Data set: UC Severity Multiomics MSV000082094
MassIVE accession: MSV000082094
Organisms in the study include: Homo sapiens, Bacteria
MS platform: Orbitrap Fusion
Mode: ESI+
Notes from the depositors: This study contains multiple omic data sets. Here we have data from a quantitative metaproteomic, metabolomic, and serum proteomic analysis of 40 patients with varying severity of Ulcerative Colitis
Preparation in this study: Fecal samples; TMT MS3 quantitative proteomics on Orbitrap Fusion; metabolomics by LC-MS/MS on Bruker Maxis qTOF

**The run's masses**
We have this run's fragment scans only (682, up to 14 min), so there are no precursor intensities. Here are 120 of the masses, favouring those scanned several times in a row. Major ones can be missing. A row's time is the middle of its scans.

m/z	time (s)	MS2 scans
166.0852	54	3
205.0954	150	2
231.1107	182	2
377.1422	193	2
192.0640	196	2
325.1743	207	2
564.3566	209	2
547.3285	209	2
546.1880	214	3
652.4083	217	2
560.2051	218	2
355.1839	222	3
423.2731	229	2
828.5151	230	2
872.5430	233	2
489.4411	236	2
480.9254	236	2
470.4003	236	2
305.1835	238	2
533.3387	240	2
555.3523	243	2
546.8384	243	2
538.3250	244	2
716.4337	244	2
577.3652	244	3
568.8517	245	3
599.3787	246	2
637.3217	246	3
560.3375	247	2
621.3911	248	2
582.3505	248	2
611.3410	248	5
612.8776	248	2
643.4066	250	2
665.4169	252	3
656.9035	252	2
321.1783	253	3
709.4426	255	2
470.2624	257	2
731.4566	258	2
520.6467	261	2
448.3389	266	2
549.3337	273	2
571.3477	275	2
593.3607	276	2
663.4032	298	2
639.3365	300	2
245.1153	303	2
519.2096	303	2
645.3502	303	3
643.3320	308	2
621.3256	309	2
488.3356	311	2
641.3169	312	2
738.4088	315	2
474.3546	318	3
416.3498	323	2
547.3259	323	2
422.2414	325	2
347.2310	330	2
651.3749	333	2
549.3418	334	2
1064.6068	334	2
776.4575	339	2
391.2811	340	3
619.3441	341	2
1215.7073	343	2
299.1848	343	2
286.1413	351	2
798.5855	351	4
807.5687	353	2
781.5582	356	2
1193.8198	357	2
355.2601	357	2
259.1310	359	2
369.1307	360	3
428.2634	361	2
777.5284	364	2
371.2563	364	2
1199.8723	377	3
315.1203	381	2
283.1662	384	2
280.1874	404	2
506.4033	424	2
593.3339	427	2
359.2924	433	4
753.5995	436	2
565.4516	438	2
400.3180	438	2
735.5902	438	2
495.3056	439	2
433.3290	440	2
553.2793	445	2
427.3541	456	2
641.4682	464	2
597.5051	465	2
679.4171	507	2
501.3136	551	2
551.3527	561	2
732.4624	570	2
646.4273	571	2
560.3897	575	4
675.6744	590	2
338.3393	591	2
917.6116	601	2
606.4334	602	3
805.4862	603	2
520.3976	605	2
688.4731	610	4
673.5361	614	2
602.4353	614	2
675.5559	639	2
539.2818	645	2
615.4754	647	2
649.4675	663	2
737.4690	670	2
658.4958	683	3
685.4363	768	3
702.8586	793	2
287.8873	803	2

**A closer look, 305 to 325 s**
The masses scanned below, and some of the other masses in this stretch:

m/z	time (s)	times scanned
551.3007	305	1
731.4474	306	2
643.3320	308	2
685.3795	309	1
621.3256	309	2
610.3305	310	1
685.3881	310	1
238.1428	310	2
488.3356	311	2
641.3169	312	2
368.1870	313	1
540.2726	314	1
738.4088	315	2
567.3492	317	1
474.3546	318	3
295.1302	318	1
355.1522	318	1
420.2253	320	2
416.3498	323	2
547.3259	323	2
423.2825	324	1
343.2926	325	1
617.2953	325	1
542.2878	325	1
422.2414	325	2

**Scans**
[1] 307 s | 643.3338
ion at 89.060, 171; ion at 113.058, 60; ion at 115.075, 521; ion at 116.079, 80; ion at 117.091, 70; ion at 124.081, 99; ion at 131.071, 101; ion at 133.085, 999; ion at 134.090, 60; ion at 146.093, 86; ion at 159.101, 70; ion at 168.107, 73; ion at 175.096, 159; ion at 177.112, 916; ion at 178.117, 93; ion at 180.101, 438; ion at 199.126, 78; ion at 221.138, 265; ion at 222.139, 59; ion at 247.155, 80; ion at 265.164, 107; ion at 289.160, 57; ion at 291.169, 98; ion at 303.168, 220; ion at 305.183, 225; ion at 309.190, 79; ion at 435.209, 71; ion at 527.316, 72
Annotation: Small ions: 117.091 C6H13O2+, 89.060 C4H9O2+. Commonly read as 89.060 (polyethylene glycol unit), though other structures fit.

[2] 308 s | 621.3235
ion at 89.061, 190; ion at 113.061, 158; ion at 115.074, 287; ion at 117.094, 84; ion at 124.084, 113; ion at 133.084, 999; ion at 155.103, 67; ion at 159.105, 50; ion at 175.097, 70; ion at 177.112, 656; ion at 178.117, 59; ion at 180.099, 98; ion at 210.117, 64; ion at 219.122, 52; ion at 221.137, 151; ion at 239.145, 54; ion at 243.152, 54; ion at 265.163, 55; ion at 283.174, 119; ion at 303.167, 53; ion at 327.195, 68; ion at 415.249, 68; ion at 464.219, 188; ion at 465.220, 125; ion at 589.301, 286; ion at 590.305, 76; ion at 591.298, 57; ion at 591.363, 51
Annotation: Likely formula C34H44N4O7 ([M+H]+, ion C34H45N4O7+). A better scan would help confirm this.
Fragment ions:
  115.074: C6H11O2+
  327.195: C21H27O3+
  589.301: C33H41N4O6+ loss of CH4O

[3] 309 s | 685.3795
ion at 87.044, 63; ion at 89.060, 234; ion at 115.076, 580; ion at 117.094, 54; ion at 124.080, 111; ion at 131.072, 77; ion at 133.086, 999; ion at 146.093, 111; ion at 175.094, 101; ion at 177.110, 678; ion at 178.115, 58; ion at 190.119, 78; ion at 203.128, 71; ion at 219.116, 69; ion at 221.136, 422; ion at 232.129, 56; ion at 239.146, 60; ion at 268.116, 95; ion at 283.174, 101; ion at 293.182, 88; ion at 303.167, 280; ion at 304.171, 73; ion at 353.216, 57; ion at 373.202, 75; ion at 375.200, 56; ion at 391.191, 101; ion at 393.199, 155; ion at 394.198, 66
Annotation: Small ions: 115.076 C6H11O2+, 89.060 C4H9O2+, 87.044 C4H7O2+. Commonly read as 89.060 (polyethylene glycol unit), though other structures fit.

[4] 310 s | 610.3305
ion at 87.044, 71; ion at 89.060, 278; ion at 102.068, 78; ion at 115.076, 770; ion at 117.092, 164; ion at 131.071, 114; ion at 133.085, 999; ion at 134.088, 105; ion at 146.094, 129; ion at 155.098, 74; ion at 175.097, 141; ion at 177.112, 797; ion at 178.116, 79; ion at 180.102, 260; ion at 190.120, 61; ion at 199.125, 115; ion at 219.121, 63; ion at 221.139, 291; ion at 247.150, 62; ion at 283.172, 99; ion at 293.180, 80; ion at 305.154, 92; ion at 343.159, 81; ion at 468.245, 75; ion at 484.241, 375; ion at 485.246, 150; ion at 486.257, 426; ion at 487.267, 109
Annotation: Small ions: 117.092 C6H13O2+, 115.076 C6H11O2+, 89.060 C4H9O2+, 87.044 C4H7O2+. Commonly read as 89.060 (polyethylene glycol unit), though other structures fit. Tentative formulas, best first: C28H53NO11P+, score 0.09.

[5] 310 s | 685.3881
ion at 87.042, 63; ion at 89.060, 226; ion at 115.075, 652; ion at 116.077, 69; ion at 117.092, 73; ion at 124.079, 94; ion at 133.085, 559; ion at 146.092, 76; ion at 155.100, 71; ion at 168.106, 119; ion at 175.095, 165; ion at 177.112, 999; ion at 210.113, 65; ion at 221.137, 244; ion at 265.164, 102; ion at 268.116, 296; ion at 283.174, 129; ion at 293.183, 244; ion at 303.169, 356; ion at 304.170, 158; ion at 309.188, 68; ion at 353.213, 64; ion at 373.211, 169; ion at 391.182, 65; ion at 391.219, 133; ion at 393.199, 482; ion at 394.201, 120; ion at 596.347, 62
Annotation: Small ions: 89.060 C4H9O2+, 87.042 C4H7O2+. Commonly read as 89.060 (polyethylene glycol unit), though other structures fit.

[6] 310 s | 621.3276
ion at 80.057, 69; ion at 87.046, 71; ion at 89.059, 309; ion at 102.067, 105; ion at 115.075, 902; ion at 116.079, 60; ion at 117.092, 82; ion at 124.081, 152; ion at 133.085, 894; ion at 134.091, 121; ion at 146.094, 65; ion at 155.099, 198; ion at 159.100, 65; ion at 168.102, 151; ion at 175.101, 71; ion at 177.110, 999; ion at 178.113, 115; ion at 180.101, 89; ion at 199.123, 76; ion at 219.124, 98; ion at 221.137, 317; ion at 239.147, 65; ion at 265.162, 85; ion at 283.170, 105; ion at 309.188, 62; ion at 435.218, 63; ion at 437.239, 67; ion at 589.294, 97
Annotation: Ion formula probably C34H45N4O7+. A better scan would help confirm this.
Fragment ions:
  102.067: C3H8N3O+
  115.075: C6H11O2+
  117.092: C6H13O2+
  159.100: C8H15O3+
  168.102: C9H14NO2+
  180.101: C10H14NO2+
  199.123: C13H15N2+
  219.124: C11H15N4O+
  283.170: C19H23O2+
  309.188: C14H29O7+

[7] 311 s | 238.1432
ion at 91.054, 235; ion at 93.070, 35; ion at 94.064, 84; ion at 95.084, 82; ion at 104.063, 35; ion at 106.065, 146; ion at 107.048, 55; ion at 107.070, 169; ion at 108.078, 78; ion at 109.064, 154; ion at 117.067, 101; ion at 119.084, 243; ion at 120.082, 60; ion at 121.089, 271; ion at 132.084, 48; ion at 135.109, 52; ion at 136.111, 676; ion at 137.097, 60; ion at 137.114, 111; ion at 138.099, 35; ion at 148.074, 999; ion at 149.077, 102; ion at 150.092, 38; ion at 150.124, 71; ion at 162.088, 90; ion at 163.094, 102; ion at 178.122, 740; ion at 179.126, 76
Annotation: Likely formula C13H19NO3 ([M+H]+, ion C13H20NO3+).
Fragment ions:
  91.054: C7H7+
  94.064: C6H8N+
  95.084: C7H11+
  106.065: C7H8N+
  107.048: C7H7O+
  107.070: C4H11O3+
  109.064: C7H9O+
  119.084: C9H11+
  136.111: C9H14N+
  148.074: C9H10NO+ loss of C4H10O2
  178.122: C11H16NO+ loss of C2H4O2

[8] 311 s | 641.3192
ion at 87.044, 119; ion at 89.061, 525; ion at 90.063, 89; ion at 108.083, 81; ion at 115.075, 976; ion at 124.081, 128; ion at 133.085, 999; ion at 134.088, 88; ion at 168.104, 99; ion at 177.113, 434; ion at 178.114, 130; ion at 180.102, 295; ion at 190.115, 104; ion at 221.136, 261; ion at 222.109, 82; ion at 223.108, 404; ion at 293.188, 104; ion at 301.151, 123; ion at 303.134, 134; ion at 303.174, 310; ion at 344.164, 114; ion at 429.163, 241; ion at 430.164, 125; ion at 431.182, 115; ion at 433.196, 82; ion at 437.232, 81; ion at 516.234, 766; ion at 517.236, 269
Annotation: Small ions: 89.061 C4H9O2+, 87.044 C4H7O2+. Commonly read as 89.061 (polyethylene glycol unit), though other structures fit.

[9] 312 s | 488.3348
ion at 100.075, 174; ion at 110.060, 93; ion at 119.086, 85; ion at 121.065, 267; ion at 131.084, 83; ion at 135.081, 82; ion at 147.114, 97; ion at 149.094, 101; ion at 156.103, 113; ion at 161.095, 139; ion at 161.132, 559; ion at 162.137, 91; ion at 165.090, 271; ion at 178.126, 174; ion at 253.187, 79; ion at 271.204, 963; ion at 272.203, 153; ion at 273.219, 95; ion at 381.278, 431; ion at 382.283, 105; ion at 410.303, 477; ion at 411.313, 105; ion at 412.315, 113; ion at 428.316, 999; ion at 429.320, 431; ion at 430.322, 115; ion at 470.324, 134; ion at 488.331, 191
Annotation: Likely formula C29H45NO5 ([M+H]+, ion C29H46NO5+).
Fragment ions:
  100.075: C5H10NO+
  110.060: C6H8NO+
  119.086: C9H11+
  121.065: C8H9O+
  131.084: C10H11+
  135.081: C9H11O+
  149.094: C10H13O+
  161.095: C11H13O+
  161.132: C12H17+
  165.090: C10H13O2+
  271.204: C19H27O+
  273.219: C19H29O+
  381.278: C26H37O2+
  410.303: C27H40NO2+ loss of C2H6O3
  428.316: C27H42NO3+ loss of C2H4O2
  470.324: C29H44NO4+ loss of H2O
  488.331: C29H46NO5+ precursor

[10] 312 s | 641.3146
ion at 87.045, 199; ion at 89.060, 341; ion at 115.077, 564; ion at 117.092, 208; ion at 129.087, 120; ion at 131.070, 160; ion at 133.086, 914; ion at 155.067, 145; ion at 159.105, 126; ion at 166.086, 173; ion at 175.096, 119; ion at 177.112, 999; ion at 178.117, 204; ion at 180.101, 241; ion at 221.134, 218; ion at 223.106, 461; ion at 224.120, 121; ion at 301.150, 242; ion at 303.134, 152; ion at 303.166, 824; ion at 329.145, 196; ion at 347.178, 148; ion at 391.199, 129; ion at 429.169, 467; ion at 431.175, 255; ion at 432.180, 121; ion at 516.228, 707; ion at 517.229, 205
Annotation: Small ions: 117.092 C6H13O2+, 89.060 C4H9O2+, 87.045 C4H7O2+. Commonly read as 89.060 (polyethylene glycol unit), though other structures fit.

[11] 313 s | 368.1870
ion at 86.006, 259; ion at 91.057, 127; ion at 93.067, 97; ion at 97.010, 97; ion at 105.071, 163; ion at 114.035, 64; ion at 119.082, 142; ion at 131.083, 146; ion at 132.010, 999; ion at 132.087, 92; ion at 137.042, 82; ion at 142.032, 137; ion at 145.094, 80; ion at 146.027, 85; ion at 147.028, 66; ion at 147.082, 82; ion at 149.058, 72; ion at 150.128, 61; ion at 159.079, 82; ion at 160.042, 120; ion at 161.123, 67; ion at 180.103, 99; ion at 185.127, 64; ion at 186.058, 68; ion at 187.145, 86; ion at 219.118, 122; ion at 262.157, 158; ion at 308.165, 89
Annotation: Ion formula probably C19H30NO4S+.
Fragment ions:
  86.006: C3H4NS+
  91.057: C4H11S+
  97.010: C5H5S+
  105.071: C8H9+
  132.010: C4H6NO2S+
  137.042: C8H9S+
  142.032: C6H8NOS+
  146.027: C5H8NO2S+
  147.082: C7H15OS+
  149.058: C9H9O2+
  150.128: C10H16N+
  159.079: C11H11O+
  160.042: C6H10NO2S+
  186.058: C8H12NO2S+
  219.118: C14H19S+
  262.157: C19H20N+
  308.165: C17H26NO2S+ loss of C2H4O2

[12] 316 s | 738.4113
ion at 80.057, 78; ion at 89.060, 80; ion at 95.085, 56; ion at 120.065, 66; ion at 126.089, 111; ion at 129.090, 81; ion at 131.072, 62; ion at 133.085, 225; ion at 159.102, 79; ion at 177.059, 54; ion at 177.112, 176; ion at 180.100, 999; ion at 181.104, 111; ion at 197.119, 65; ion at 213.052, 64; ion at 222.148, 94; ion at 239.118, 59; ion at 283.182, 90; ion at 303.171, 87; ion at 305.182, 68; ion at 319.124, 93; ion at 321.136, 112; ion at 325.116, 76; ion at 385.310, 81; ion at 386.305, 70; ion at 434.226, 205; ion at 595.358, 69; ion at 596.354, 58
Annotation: Small ions: 120.065 C4H10NO3+, 95.085 C7H11+, 89.060 C4H9O2+.

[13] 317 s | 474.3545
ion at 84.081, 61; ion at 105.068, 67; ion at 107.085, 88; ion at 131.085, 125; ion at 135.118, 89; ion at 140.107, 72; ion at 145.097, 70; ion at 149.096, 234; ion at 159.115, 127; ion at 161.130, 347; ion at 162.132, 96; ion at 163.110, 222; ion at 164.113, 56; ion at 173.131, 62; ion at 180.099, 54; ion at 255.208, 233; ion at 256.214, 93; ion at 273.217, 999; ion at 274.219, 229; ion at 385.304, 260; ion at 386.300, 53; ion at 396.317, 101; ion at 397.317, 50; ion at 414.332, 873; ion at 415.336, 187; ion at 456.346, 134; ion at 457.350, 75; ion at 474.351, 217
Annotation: Mass differences fit H2O to 456.346, C2H4O2 to 414.332. Small ions: 84.081 C5H10N+.

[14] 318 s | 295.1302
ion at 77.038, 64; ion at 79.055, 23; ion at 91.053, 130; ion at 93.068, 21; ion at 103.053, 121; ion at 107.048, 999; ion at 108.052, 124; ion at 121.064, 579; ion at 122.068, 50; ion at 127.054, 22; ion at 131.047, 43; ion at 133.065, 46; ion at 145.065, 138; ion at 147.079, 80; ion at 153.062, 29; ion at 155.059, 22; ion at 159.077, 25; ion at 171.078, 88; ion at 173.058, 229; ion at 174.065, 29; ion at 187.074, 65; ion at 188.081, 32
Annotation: Likely formula C19H18O3 ([M+H]+, ion C19H19O3+).
Fragment ions:
  77.038: C6H5+
  91.053: C7H7+
  103.053: C8H7+
  107.048: C7H7O+
  121.064: C8H9O+
  133.065: C9H9O+
  145.065: C10H9O+
  147.079: C10H11O+
  171.078: C12H11O+
  173.058: C11H9O2+
  187.074: C12H11O2+

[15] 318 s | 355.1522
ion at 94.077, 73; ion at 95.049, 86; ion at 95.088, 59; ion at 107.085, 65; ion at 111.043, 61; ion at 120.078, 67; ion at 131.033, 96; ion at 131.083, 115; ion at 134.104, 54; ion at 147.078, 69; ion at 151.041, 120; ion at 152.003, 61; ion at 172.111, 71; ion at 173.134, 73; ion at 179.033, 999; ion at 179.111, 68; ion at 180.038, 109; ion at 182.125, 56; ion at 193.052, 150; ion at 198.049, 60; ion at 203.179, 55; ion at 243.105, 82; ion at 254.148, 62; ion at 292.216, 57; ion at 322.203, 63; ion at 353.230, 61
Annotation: Likely formula C21H22O5 ([M+H]+, ion C21H23O5+).
Fragment ions:
  95.049: C6H7O+
  107.085: C8H11+
  111.043: C6H7O2+
  131.033: C5H7O4+
  179.033: C9H7O4+
Structure candidates for C21H22O5 [M+H]+, most likely first:
  isoxanthohumol, COc1cc(O)c(CC=C(C)C)c2c1C(=O)CC(c1ccc(O)cc1)O2 (0.16)
  Mundulea flavanone B, COc1cc(O)c2c(c1CC=C(C)C)OC(c1ccc(O)cc1)CC2=O (0.07)
  CC(C)=CCc1c(O)cc(CO)c2c1OC(c1ccc(O)cc1)CC2=O (0.04)
  not listed (0.73)

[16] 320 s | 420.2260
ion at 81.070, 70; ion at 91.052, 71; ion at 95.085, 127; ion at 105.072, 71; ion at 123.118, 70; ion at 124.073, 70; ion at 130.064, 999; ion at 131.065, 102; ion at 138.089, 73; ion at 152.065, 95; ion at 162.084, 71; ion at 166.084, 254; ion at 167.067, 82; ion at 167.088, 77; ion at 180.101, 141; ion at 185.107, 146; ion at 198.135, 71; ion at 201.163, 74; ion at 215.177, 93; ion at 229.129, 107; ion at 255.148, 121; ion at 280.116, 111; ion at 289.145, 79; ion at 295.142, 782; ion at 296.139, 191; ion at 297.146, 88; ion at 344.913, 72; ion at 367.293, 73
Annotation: Small ions: 123.118 C9H15+, 95.085 C7H11+, 81.070 C6H9+.

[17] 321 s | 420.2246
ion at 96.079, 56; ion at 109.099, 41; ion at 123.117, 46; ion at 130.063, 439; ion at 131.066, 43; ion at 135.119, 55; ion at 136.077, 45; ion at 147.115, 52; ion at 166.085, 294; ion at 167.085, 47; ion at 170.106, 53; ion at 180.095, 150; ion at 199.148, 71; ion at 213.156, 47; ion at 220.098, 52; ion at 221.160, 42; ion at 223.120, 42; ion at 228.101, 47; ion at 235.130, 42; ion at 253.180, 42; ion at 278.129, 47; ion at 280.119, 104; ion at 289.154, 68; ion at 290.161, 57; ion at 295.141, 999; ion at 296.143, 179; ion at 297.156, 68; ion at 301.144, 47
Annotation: Tentative formulas, best first: C25H30N3O3+, score 0.52. Top candidate: [M+H]+ of C25H29N3O3. Under C25H30N3O3+: assigned product ions: 297.156 C18H21N2O2+, 295.141 C18H19N2O2+, 289.154 C16H21N2O3+, 253.180 C15H25O3+, 228.101 C14H14NO2+, 199.148 C15H19+, 167.085 C13H11+, 166.085 C9H12NO2+, 147.115 C11H15+, 123.117 C9H15+, 96.079 C6H10N+.

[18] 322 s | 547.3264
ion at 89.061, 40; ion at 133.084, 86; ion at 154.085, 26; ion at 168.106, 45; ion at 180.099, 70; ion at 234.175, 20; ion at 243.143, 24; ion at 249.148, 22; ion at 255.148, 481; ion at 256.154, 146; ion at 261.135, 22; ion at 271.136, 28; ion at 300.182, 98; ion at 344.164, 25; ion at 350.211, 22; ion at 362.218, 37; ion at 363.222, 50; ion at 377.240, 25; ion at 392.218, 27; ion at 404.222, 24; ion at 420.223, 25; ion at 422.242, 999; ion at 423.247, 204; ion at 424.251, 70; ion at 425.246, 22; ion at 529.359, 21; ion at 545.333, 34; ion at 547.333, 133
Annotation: Likely formula C32H42N4O4 ([M+H]+, ion C32H43N4O4+).
Fragment ions:
  255.148: C16H19N2O+
  422.242: C25H32N3O3+

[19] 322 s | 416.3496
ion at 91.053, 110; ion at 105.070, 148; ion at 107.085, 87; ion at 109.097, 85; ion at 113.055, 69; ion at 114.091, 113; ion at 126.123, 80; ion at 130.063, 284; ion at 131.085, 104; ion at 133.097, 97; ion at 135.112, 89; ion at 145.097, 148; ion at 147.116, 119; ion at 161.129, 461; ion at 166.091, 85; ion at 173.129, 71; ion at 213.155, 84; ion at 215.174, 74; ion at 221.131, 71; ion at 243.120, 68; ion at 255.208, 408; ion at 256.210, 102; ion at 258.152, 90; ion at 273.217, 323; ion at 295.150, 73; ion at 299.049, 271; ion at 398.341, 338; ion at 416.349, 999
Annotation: Ion formula C27H46NO2+; adduct and structure open.

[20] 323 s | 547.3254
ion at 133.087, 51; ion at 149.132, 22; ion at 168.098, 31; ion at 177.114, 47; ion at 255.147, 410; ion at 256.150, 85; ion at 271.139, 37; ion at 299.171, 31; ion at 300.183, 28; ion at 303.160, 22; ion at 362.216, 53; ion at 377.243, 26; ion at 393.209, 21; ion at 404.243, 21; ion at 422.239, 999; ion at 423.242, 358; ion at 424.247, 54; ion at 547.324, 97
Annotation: Likely formula C32H42N4O4 ([M+H]+, ion C32H43N4O4+).
Fragment ions:
  255.147: C16H19N2O+
  422.239: C25H32N3O3+
  547.324: C32H43N4O4+ precursor

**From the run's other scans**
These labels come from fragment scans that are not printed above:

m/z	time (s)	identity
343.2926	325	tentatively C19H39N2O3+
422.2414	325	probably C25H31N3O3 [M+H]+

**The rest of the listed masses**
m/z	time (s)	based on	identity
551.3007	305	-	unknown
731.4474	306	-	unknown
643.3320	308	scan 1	unknown
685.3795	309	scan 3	unknown
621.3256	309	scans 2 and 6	probably C34H44N4O7 [M+H]+
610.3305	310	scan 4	unknown
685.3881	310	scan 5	unknown
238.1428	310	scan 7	probably C13H19NO3 [M+H]+
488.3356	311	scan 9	probably C29H45NO5 [M+H]+
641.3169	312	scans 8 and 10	unknown
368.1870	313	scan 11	tentatively C19H30NO4S+
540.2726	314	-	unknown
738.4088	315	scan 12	unknown
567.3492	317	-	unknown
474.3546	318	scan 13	unknown
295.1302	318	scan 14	probably C19H18O3 [M+H]+
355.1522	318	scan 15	probably C21H22O5 [M+H]+
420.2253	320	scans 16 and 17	unknown
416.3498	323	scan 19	probably C27H46NO2+
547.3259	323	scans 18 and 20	probably C32H42N4O4 [M+H]+
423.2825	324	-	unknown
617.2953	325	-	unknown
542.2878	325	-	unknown